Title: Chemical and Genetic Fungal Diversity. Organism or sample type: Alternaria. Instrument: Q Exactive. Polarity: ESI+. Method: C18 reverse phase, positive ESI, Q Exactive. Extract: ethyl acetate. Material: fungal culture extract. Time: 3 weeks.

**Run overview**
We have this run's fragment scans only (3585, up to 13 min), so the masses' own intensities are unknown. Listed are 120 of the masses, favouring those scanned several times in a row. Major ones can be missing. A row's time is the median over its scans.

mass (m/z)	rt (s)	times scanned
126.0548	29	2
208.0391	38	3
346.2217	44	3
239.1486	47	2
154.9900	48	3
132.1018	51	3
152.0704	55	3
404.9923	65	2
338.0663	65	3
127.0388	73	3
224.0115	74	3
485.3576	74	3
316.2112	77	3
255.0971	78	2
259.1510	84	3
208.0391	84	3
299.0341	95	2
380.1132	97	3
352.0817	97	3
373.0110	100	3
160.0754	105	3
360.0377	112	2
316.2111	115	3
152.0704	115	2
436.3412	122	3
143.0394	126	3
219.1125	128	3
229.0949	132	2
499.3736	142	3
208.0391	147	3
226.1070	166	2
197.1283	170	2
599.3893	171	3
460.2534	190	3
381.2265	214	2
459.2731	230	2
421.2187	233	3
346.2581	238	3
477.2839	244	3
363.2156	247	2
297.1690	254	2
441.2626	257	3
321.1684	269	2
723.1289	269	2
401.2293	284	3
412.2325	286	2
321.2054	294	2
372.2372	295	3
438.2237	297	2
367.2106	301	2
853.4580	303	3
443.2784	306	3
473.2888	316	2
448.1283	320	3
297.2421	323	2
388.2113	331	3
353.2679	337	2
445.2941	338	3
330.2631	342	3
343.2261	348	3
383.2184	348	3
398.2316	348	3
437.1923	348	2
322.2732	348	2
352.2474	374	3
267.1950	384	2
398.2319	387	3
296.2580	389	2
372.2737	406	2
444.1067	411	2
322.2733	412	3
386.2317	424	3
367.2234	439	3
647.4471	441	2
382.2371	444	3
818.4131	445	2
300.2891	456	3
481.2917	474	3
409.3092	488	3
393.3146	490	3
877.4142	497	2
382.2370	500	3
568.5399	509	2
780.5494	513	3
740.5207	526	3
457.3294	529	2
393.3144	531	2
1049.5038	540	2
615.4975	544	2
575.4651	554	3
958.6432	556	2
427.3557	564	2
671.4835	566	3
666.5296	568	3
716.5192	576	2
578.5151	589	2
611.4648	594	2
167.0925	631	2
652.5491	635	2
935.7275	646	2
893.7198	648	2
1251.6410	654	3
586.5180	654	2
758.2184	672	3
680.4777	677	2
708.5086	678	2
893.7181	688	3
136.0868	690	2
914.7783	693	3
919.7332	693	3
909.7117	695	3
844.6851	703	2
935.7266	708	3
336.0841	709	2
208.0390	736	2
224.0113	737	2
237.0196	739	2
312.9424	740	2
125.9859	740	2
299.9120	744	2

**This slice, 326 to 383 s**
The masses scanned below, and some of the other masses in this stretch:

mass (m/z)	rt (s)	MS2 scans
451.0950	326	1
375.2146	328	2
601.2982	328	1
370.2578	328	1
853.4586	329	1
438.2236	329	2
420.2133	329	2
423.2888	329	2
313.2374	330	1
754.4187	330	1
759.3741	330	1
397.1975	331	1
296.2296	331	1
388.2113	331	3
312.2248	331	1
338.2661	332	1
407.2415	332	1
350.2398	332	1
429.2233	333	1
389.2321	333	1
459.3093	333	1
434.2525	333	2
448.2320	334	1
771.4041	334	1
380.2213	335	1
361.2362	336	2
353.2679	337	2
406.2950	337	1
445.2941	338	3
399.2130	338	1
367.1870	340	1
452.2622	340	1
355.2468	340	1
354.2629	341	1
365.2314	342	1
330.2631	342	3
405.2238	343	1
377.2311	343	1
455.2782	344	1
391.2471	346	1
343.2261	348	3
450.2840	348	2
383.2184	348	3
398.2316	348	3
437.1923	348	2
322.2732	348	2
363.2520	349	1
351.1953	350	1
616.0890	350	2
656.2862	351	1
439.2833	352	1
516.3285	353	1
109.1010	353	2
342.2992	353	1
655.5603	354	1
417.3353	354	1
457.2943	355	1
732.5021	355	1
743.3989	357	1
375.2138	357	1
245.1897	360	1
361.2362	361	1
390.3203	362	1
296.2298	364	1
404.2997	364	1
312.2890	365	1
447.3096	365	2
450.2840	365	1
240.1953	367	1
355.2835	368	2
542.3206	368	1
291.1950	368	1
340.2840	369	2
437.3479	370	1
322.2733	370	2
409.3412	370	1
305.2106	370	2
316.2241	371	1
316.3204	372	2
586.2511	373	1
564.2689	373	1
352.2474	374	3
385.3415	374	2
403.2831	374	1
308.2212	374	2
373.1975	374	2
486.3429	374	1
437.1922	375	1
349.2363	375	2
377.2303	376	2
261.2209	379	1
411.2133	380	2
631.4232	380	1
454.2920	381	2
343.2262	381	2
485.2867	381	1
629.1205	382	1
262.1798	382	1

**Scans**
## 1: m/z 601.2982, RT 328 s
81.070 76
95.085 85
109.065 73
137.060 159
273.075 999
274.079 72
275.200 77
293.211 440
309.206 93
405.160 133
By mass alone: 137.060 C8H9O2+, 109.065 C7H9O+, 95.085 C7H11+, 81.070 C6H9+.

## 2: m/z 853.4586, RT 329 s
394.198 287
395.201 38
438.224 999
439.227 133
Tentative composition C48H66N2NaO10+. Another ion of the same compound would help confirm this.
Annotated peaks:
- 438.224 = C24H33NNaO5+
- 394.198 = C22H29NNaO4+

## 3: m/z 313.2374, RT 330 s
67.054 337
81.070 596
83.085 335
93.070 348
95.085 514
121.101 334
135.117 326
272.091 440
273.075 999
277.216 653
Composition C18H33O4+; not identified further.
Annotated peaks:
- 277.216 = C18H29O2+ (2 H2O lost)
- 135.117 = C10H15+
- 95.085 = C7H11+
- 93.070 = C7H9+
- 83.085 = C6H11+
- 81.070 = C6H9+
- 67.054 = C5H7+

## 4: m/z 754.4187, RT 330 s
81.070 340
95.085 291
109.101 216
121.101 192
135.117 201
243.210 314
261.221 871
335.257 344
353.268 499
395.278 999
Candidate ion formulas, none certain: C35H64NO16+, score 0.17. By mass alone: 135.117 C10H15+, 109.101 C8H13+, 95.085 C7H11+, 81.070 C6H9+.

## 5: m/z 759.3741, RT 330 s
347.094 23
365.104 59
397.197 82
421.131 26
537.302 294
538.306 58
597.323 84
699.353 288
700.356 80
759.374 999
Losses from the precursor: C2H4O2 to 699.353, C6H10O5 to 597.323.

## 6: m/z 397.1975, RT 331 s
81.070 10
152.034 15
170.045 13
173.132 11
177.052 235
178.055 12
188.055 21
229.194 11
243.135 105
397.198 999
Likely formula C22H30O5 ([M+Na]+, ion C22H30NaO5+).
Annotated peaks:
- 397.198 = precursor
- 243.135 = C14H20NaO2+
- 229.194 = C17H25+
- 177.052 = C8H10NaO3+
- 173.132 = C13H17+
- 81.070 = C6H9+

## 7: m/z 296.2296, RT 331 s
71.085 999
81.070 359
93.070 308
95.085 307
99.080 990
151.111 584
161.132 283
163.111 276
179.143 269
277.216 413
Composition C18H31O3+; not identified further. The selected precursor is its M+1 isotope peak.

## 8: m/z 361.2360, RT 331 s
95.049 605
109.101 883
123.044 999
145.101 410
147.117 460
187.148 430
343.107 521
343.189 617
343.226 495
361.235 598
Likely formula C22H32O4 ([M+H]+, ion C22H33O4+). Class: Prenol lipids.
Annotated peaks:
- 361.235 = precursor
- 343.226 = C22H31O3+ (H2O lost)
- 187.148 = C14H19+
- 147.117 = C11H15+
- 145.101 = C11H13+
- 123.044 = C7H7O2+
- 109.101 = C8H13+
- 95.049 = C6H7O+

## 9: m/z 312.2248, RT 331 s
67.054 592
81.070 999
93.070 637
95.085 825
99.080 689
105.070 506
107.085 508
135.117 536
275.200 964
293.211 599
Tentative composition C18H31O4+. The selected precursor is its M+1 isotope peak.

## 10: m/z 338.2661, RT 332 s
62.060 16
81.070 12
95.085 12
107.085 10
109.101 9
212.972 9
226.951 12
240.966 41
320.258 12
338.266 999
By mass alone: 109.101 C8H13+, 107.085 C8H11+, 95.085 C7H11+, 81.070 C6H9+, 62.060 C2H8NO+.

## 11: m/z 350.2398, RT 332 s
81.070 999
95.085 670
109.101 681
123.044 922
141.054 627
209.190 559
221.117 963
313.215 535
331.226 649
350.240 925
Tentative composition C21H33O4+. The selected precursor is its M+1 isotope peak.

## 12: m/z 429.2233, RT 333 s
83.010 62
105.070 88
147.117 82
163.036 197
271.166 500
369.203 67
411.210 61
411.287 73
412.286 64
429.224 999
Likely formula C23H34O6 ([M+Na]+, ion C23H34NaO6+).
Annotated peaks:
- 429.224 = precursor
- 369.203 = C21H30NaO4+ (C2H4O2 lost)
- 271.166 = C16H24NaO2+
- 163.036 = C7H8NaO3+
- 147.117 = C11H15+
- 105.070 = C8H9+
- 83.010 = C2H4NaO2+

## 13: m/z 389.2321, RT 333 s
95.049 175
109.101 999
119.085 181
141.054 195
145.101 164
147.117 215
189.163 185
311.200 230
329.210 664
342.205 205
Likely formula C23H32O5 ([M+H]+, ion C23H33O5+). Class: Prenol lipids.
Annotated peaks:
- 329.210 = C21H29O3+ (C2H4O2 lost)
- 311.200 = C21H27O2+ (C2H6O3 lost)
- 189.163 = C14H21+
- 147.117 = C11H15+
- 145.101 = C11H13+
- 141.054 = C7H9O3+
- 119.085 = C9H11+
- 109.101 = C8H13+
- 95.049 = C6H7O+

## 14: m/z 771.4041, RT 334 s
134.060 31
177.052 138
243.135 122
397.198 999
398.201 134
Appears at about the same time as scan 6, and the two masses fit one molecule, C22H30O5, as [M+Na]+ there and [2M+Na]+ here. That would make the ion C44H60NaO10+.
Annotated peaks:
- 397.198 = C22H30NaO5+
- 243.135 = C14H20NaO2+
- 177.052 = C8H10NaO3+

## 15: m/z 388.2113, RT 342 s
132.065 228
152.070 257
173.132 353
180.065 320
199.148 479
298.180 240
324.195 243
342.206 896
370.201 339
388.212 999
Tentative composition C22H30NO5+.
Annotated peaks:
- 388.212 = precursor
- 370.201 = C22H28NO4+ (H2O lost)
- 342.206 = C21H28NO3+ (CH2O2 lost)
- 324.195 = C21H26NO2+ (CH2O2 + H2O lost)
- 298.180 = C19H24NO2+ (C3H6O3 lost)
- 199.148 = C15H19+
- 180.065 = C9H10NO3+
- 173.132 = C13H17+
- 152.070 = C8H10NO2+
- 132.065 = C5H10NO3+

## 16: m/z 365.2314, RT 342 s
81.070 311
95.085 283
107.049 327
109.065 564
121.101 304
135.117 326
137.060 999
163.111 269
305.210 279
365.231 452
Composition C21H33O5+; not identified further.
Annotated peaks:
- 365.231 = precursor
- 305.210 = C19H29O3+ (C2H4O2 lost)
- 163.111 = C11H15O+
- 137.060 = C8H9O2+
- 135.117 = C10H15+
- 109.065 = C7H9O+
- 107.049 = C7H7O+
- 95.085 = C7H11+
- 81.070 = C6H9+

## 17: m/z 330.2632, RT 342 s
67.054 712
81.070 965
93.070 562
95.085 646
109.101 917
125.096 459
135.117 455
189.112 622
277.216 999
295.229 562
Likely formula C18H32O4 ([M+NH4]+, ion C18H36NO4+).
Annotated peaks:
- 277.216 = C18H29O2+ (2 H2O + NH3 lost)
- 189.112 = C9H17O4+
- 135.117 = C10H15+
- 125.096 = C8H13O+
- 109.101 = C8H13+
- 95.085 = C7H11+
- 93.070 = C7H9+
- 81.070 = C6H9+
- 67.054 = C5H7+

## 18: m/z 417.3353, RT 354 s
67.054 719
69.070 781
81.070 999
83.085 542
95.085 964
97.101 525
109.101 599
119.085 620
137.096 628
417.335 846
Composition C27H45O3+; not identified further.
Annotated peaks:
- 417.335 = precursor
- 137.096 = C9H13O+
- 119.085 = C9H11+
- 109.101 = C8H13+
- 97.101 = C7H13+
- 95.085 = C7H11+
- 83.085 = C6H11+
- 81.070 = C6H9+
- 69.070 = C5H9+
- 67.054 = C5H7+
Ranked candidates:
- Calcitriol, C=C1C(=CC=C2CCCC3(C)C2CCC3C(C)CCCC(C)(C)O)CC(O)CC1O as [M+H]+: 0.18
- 3-[(6Z,9Z,12Z)-octadeca-6,9,12-trienoyl]oxynonanoic acid, CCCCCC=CCC=CCC=CCCCCC(=O)OC(CCCCCC)CC(=O)O as [M+H-H2O]+: 0.05
- Secalciferol, C=C1CCC(O)CC1=CC=C1CCCC2(C)C1CCC2C(C)CCC(O)C(C)(C)O as [M+H]+: 0.04
- CCC=CCC=CCC=CCCCCCC(=O)OC(CCCC)CCCCCC(=O)O as [M+H-H2O]+: 0.03
- none of these: 0.70

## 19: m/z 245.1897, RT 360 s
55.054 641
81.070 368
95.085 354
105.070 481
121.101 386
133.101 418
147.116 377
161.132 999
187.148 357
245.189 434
Composition C17H25O+; not identified further.
Annotated peaks:
- 245.189 = precursor
- 187.148 = C14H19+ (C3H6O lost)
- 161.132 = C12H17+ (C5H8O lost)
- 147.116 = C11H15+ (C6H10O lost)
- 133.101 = C10H13+
- 105.070 = C8H9+
- 95.085 = C7H11+
- 81.070 = C6H9+
- 55.054 = C4H7+

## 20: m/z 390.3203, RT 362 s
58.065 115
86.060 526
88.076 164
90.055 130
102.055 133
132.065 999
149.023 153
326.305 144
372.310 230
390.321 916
Likely formula C21H43NO5 ([M+H]+, ion C21H44NO5+).
Annotated peaks:
- 390.321 = precursor
- 372.310 = C21H42NO4+ (H2O lost)
- 326.305 = C20H40NO2+ (CH2O2 + H2O lost)
- 132.065 = C5H10NO3+
- 102.055 = C4H8NO2+
- 90.055 = C3H8NO2+
- 88.076 = C4H10NO+
- 86.060 = C4H8NO+
- 58.065 = C3H8N+
Ranked candidates for C21H43NO5 [M+H]+:
- CCCCCCCCCCCCCCC(O)C(O)C(CO)NC(C)C(=O)O (in silico): 0.18
- none of these: 0.82

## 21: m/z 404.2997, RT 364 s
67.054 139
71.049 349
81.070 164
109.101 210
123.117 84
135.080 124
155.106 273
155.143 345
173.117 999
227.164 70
Likely formula C21H38O6 ([M+NH4]+, ion C21H42NO6+).
Annotated peaks:
- 227.164 = C13H23O3+
- 173.117 = C9H17O3+
- 155.143 = C10H19O+
- 155.106 = C9H15O2+
- 135.080 = C9H11O+
- 123.117 = C9H15+
- 109.101 = C8H13+
- 81.070 = C6H9+
- 71.049 = C4H7O+
- 67.054 = C5H7+

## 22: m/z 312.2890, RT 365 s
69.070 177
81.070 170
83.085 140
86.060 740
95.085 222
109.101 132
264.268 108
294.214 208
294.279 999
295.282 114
Composition C19H38NO2+; not identified further.
Annotated peaks:
- 294.279 = C19H36NO+ (H2O lost)
- 264.268 = C18H34N+ (CH4O2 lost)
- 109.101 = C8H13+
- 95.085 = C7H11+
- 86.060 = C4H8NO+
- 83.085 = C6H11+
- 81.070 = C6H9+
- 69.070 = C5H9+

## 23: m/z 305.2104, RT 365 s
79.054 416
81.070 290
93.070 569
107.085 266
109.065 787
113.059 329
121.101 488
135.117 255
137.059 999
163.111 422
Composition C19H29O3+; not identified further.
Annotated peaks:
- 163.111 = C11H15O+
- 137.059 = C8H9O2+
- 135.117 = C10H15+
- 113.059 = C6H9O2+
- 109.065 = C7H9O+
- 107.085 = C8H11+
- 93.070 = C7H9+
- 81.070 = C6H9+
- 79.054 = C6H7+

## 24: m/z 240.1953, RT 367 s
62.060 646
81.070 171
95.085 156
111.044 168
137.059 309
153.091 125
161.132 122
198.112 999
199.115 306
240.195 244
Lipid: NAE 12:2 (C14H25NO2, [M+H]+).
Annotated peaks:
- 240.195 = precursor
- 161.132 = C12H17+
- 153.091 = C9H13O2+ (C5H13N lost)
- 111.044 = C6H7O2+
- 95.085 = C7H11+
- 81.070 = C6H9+
- 62.060 = C2H8NO+

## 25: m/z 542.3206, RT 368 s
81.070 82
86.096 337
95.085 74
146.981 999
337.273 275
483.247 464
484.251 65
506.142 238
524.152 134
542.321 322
Likely formula C26H50NO7P ([M+Na]+, ion C26H50NNaO7P+). Class: Glycerophospholipids.
Annotated peaks:
- 542.321 = precursor
- 483.247 = C23H41NaO7P+ (C3H9N lost)
- 337.273 = C21H37O3+
- 146.981 = C2H5NaO4P+
- 95.085 = C7H11+
- 86.096 = C5H12N+
- 81.070 = C6H9+

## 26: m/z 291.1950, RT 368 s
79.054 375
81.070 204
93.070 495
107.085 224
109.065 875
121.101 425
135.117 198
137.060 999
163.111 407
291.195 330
Composition C18H27O3+; not identified further.
Annotated peaks:
- 291.195 = precursor
- 163.111 = C11H15O+
- 137.060 = C8H9O2+
- 135.117 = C10H15+
- 109.065 = C7H9O+
- 107.085 = C8H11+
- 93.070 = C7H9+
- 81.070 = C6H9+
- 79.054 = C6H7+

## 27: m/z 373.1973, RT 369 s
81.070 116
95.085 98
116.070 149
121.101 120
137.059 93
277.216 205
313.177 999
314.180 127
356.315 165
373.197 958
Likely formula C20H30O5 ([M+Na]+, ion C20H30NaO5+).
Annotated peaks:
- 373.197 = precursor
- 313.177 = C18H26NaO3+ (C2H4O2 lost)
- 277.216 = C18H29O2+ (C2HNaO3 lost)
- 137.059 = C8H9O2+
- 95.085 = C7H11+
- 81.070 = C6H9+

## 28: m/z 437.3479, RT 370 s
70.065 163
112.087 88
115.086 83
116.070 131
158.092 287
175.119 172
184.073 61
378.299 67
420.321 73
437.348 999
Likely formula C24H44N4O3 ([M+H]+, ion C24H45N4O3+). Class: Carboxylic acids and derivatives.
Annotated peaks:
- 437.348 = precursor
- 420.321 = C24H42N3O3+ (NH3 lost)
- 378.299 = C23H40NO3+ (CH5N3 lost)
- 175.119 = C6H15N4O2+
- 158.092 = C6H12N3O2+
- 116.070 = C5H10NO2+
- 115.086 = C5H11N2O+
- 112.087 = C5H10N3+
- 70.065 = C4H8N+

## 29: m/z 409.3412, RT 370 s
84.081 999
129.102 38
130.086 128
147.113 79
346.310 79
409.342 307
Likely formula C24H44N2O3 ([M+H]+, ion C24H45N2O3+). Class: Carboxylic acids and derivatives.
Annotated peaks:
- 409.342 = precursor
- 346.310 = C23H40NO+ (CH5NO2 lost)
- 147.113 = C6H15N2O2+
- 130.086 = C6H12NO2+
- 84.081 = C5H10N+

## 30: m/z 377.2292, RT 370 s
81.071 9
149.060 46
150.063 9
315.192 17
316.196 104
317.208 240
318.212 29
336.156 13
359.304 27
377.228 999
Likely formula C20H34O5 ([M+Na]+, ion C20H34NaO5+).
Annotated peaks:
- 377.228 = precursor
- 317.208 = C18H30NaO3+ (C2H4O2 lost)
- 315.192 = C18H28NaO3+ (C2H6O2 lost)
- 149.060 = C9H9O2+

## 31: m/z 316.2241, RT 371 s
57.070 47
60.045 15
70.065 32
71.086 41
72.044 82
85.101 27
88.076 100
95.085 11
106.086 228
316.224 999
Composition C18H31NNaO2+; not identified further. Another ion of the same compound would help confirm this.
Annotated peaks:
- 316.224 = precursor
- 106.086 = C4H12NO2+
- 95.085 = C7H11+
- 88.076 = C4H10NO+
- 85.101 = C6H13+
- 72.044 = C3H6NO+
- 71.086 = C5H11+
- 70.065 = C4H8N+
- 60.045 = C2H6NO+
- 57.070 = C4H9+

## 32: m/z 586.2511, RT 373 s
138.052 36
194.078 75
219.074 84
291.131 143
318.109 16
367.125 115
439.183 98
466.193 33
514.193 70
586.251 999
Likely formula C31H37N3O7 ([M+Na]+, ion C31H37N3NaO7+).
Annotated peaks:
- 586.251 = precursor
- 514.193 = C27H29N3NaO6+ (C4H8O lost)
- 466.193 = C23H29N3NaO6+
- 439.183 = C22H28N2NaO6+
- 367.125 = C18H20N2NaO5+
- 318.109 = C18H17NNaO3+
- 291.131 = C13H20N2NaO4+
- 219.074 = C9H12N2NaO3+
- 194.078 = C8H13NNaO3+
- 138.052 = C5H9NNaO2+
Ranked candidates for C31H37N3O7 [M+Na]+:
- CC1NC(=O)C(C(C)C)OC(=O)C(Cc2ccccc2)NC(=O)C(Cc2ccccc2)OC(=O)C2CCCN2C1=O (in silico): 0.14
- none of these: 0.86

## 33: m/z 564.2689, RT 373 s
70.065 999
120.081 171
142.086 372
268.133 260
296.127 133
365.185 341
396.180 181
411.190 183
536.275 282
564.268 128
Comes out with scan 32, and together they fit one molecule, C31H37N3O7, as [M+Na]+ there and [M+H]+ here. That would make the ion C31H38N3O7+.
Annotated peaks:
- 564.268 = precursor
- 536.275 = C30H38N3O6+ (CO lost)
- 411.190 = C23H27N2O5+
- 396.180 = C23H26NO5+
- 365.185 = C22H25N2O3+
- 296.127 = C18H18NO3+
- 268.133 = C17H18NO2+
- 142.086 = C7H12NO2+
- 120.081 = C8H10N+
- 70.065 = C4H8N+
Ranked candidates for C31H37N3O7 [M+H]+:
- CC1NC(=O)C(C(C)C)OC(=O)C(Cc2ccccc2)NC(=O)C(Cc2ccccc2)OC(=O)C2CCCN2C1=O (in silico): 0.18
- none of these: 0.82

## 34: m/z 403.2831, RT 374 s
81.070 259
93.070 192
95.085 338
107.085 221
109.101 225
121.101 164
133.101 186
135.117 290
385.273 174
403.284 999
Composition C25H39O4+; not identified further.
Annotated peaks:
- 403.284 = precursor
- 385.273 = C25H37O3+ (H2O lost)
- 135.117 = C10H15+
- 133.101 = C10H13+
- 109.101 = C8H13+
- 107.085 = C8H11+
- 95.085 = C7H11+
- 93.070 = C7H9+
- 81.070 = C6H9+

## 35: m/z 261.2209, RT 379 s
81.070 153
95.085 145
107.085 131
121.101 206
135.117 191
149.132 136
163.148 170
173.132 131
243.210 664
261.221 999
Composition C18H29O+; not identified further.
Annotated peaks:
- 261.221 = precursor
- 243.210 = C18H27+ (H2O lost)
- 173.132 = C13H17+ (C5H12O lost)
- 163.148 = C12H19+ (C6H10O lost)
- 149.132 = C11H17+
- 135.117 = C10H15+
- 107.085 = C8H11+
- 95.085 = C7H11+
- 81.070 = C6H9+

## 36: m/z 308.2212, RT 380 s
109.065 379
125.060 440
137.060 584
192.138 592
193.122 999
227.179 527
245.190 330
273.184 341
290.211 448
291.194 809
Composition C18H30NO3+; not identified further.
Annotated peaks:
- 291.194 = C18H27O3+ (NH3 lost)
- 290.211 = C18H28NO2+ (H2O lost)
- 273.184 = C18H25O2+ (H2O + NH3 lost)
- 245.190 = C17H25O+ (CH5NO2 lost)
- 227.179 = C17H23+
- 193.122 = C12H17O2+
- 192.138 = C12H18NO+
- 137.060 = C8H9O2+
- 125.060 = C7H9O2+
- 109.065 = C7H9O+

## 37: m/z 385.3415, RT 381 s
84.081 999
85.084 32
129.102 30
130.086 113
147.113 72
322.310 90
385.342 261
Likely formula C22H44N2O3 ([M+H]+, ion C22H45N2O3+). Class: Carboxylic acids and derivatives.
Annotated peaks:
- 385.342 = precursor
- 322.310 = C21H40NO+ (CH5NO2 lost)
- 147.113 = C6H15N2O2+
- 130.086 = C6H12NO2+
- 84.081 = C5H10N+
Ranked candidates for C22H44N2O3 [M+H]+:
- 2-amino-6-(hexadecanoylamino)hexanoic acid, CCCCCCCCCCCCCCCC(=O)NCCCCC(N)C(=O)O: 0.18
- Lys-C16:0, CCCCCCCCCCCCCCCC(=O)NC(CCCCN)C(=O)O: 0.12
- none of these: 0.70

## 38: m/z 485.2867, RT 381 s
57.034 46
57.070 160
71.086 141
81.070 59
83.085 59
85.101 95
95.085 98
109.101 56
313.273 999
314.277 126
C22H45O9P, [M+H]+: LPG 16:0 or an isomer (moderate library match). Branching and the place of the chain on the backbone are not determined.
Annotated peaks:
- 313.273 = C19H37O3+
- 109.101 = C8H13+

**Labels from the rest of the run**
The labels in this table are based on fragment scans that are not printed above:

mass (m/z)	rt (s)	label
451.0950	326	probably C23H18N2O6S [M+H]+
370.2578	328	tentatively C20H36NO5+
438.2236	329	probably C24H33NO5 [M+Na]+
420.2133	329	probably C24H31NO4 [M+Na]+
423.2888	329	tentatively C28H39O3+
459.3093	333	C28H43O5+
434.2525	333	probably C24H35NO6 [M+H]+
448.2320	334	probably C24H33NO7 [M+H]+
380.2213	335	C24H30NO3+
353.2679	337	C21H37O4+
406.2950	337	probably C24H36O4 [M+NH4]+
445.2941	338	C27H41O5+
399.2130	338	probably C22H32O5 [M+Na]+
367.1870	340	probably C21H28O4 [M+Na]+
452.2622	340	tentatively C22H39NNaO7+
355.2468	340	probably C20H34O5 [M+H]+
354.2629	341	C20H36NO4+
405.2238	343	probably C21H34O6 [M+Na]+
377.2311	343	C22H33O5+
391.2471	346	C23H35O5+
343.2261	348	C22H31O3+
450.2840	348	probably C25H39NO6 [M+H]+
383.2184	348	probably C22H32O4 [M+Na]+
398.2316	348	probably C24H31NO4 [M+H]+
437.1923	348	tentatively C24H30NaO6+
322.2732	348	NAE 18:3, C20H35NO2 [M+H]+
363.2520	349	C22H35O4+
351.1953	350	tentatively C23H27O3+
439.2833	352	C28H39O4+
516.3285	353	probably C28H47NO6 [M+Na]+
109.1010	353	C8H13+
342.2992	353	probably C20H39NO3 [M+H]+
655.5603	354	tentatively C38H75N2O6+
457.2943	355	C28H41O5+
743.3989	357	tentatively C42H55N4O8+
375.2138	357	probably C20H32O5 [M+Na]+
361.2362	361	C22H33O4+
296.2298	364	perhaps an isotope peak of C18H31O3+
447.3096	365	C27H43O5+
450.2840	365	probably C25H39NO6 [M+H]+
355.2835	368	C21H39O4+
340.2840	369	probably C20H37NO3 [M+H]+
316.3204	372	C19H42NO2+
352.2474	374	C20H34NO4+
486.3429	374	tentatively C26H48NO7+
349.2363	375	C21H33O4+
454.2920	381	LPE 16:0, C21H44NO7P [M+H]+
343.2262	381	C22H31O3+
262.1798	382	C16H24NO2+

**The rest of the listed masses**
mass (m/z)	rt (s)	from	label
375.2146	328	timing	probably [M+H]+ of the molecule that gives 397.1975 (C22H30O5)
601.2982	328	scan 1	unknown
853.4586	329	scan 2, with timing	probably [2M+Na]+ of the molecule that gives 438.2236 (C24H33NO5)
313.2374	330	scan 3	C18H33O4+
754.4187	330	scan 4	unknown
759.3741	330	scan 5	unknown
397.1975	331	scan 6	probably C22H30O5 [M+Na]+
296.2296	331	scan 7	perhaps an isotope peak of C18H31O3+
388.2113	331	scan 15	tentatively C22H30NO5+
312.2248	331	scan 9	perhaps an isotope peak of C18H31O4+
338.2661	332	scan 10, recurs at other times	unknown (perhaps background, or a peak's tail)
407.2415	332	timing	probably [M+H]+ of the molecule that gives 429.2233 (C23H34O6)
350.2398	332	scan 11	perhaps an isotope peak of C21H33O4+
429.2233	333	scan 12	probably C23H34O6 [M+Na]+
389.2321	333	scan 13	probably C23H32O5 [M+H]+
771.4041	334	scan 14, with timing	probably [2M+Na]+ of the molecule that gives 397.1975 (C22H30O5)
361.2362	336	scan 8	probably C22H32O4 [M+H]+
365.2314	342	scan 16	C21H33O5+
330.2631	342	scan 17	probably C18H32O4 [M+NH4]+
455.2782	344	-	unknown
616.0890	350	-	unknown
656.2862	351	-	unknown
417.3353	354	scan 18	C27H45O3+
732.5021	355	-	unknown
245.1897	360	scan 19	C17H25O+
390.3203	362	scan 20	probably C21H43NO5 [M+H]+
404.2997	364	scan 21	probably C21H38O6 [M+NH4]+
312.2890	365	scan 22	C19H38NO2+
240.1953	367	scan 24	NAE 12:2, C14H25NO2 [M+H]+
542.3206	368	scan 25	probably C26H50NO7P [M+Na]+
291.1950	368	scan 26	C18H27O3+
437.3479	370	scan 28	probably C24H44N4O3 [M+H]+
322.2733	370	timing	probably [M+H-H2O]+ of the molecule that gives 340.2840 (C20H37NO3)
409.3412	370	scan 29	probably C24H44N2O3 [M+H]+
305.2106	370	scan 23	C19H29O3+
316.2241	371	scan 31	probably C18H31NNaO2+
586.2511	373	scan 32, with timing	probably [M+Na]+ of the molecule that gives 564.2689 (C31H37N3O7)
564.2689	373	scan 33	probably C31H37N3O7 [M+H]+
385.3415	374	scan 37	probably C22H44N2O3 [M+H]+
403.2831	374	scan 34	C25H39O4+
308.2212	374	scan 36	C18H30NO3+
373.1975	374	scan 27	probably C20H30O5 [M+Na]+
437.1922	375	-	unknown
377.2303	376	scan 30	probably C20H34O5 [M+Na]+
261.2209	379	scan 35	C18H29O+
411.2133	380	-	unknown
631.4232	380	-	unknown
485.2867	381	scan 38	tentatively LPG 16:0 or an isomer, C22H45O9P [M+H]+
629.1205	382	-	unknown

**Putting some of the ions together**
- At 329 s, 2 masses probably come from one molecule, C24H33NO5: 438.2236 [M+Na]+ and 853.4586 [2M+Na]+.
- At 331 s, 3 masses probably come from one molecule, C22H30O5: 397.1975 [M+Na]+, 375.2146 [M+H]+ and 771.4041 [2M+Na]+.
- At 333 s, 2 masses probably come from one molecule, C23H34O6: 429.2233 [M+Na]+ and 407.2415 [M+H]+.
- At 369 s, 2 masses probably come from one molecule, C20H37NO3: 340.2840 [M+H]+ and 322.2733 [M+H-H2O]+.
- At 373 s, 2 masses probably come from one molecule, C31H37N3O7: 564.2689 [M+H]+ and 586.2511 [M+Na]+.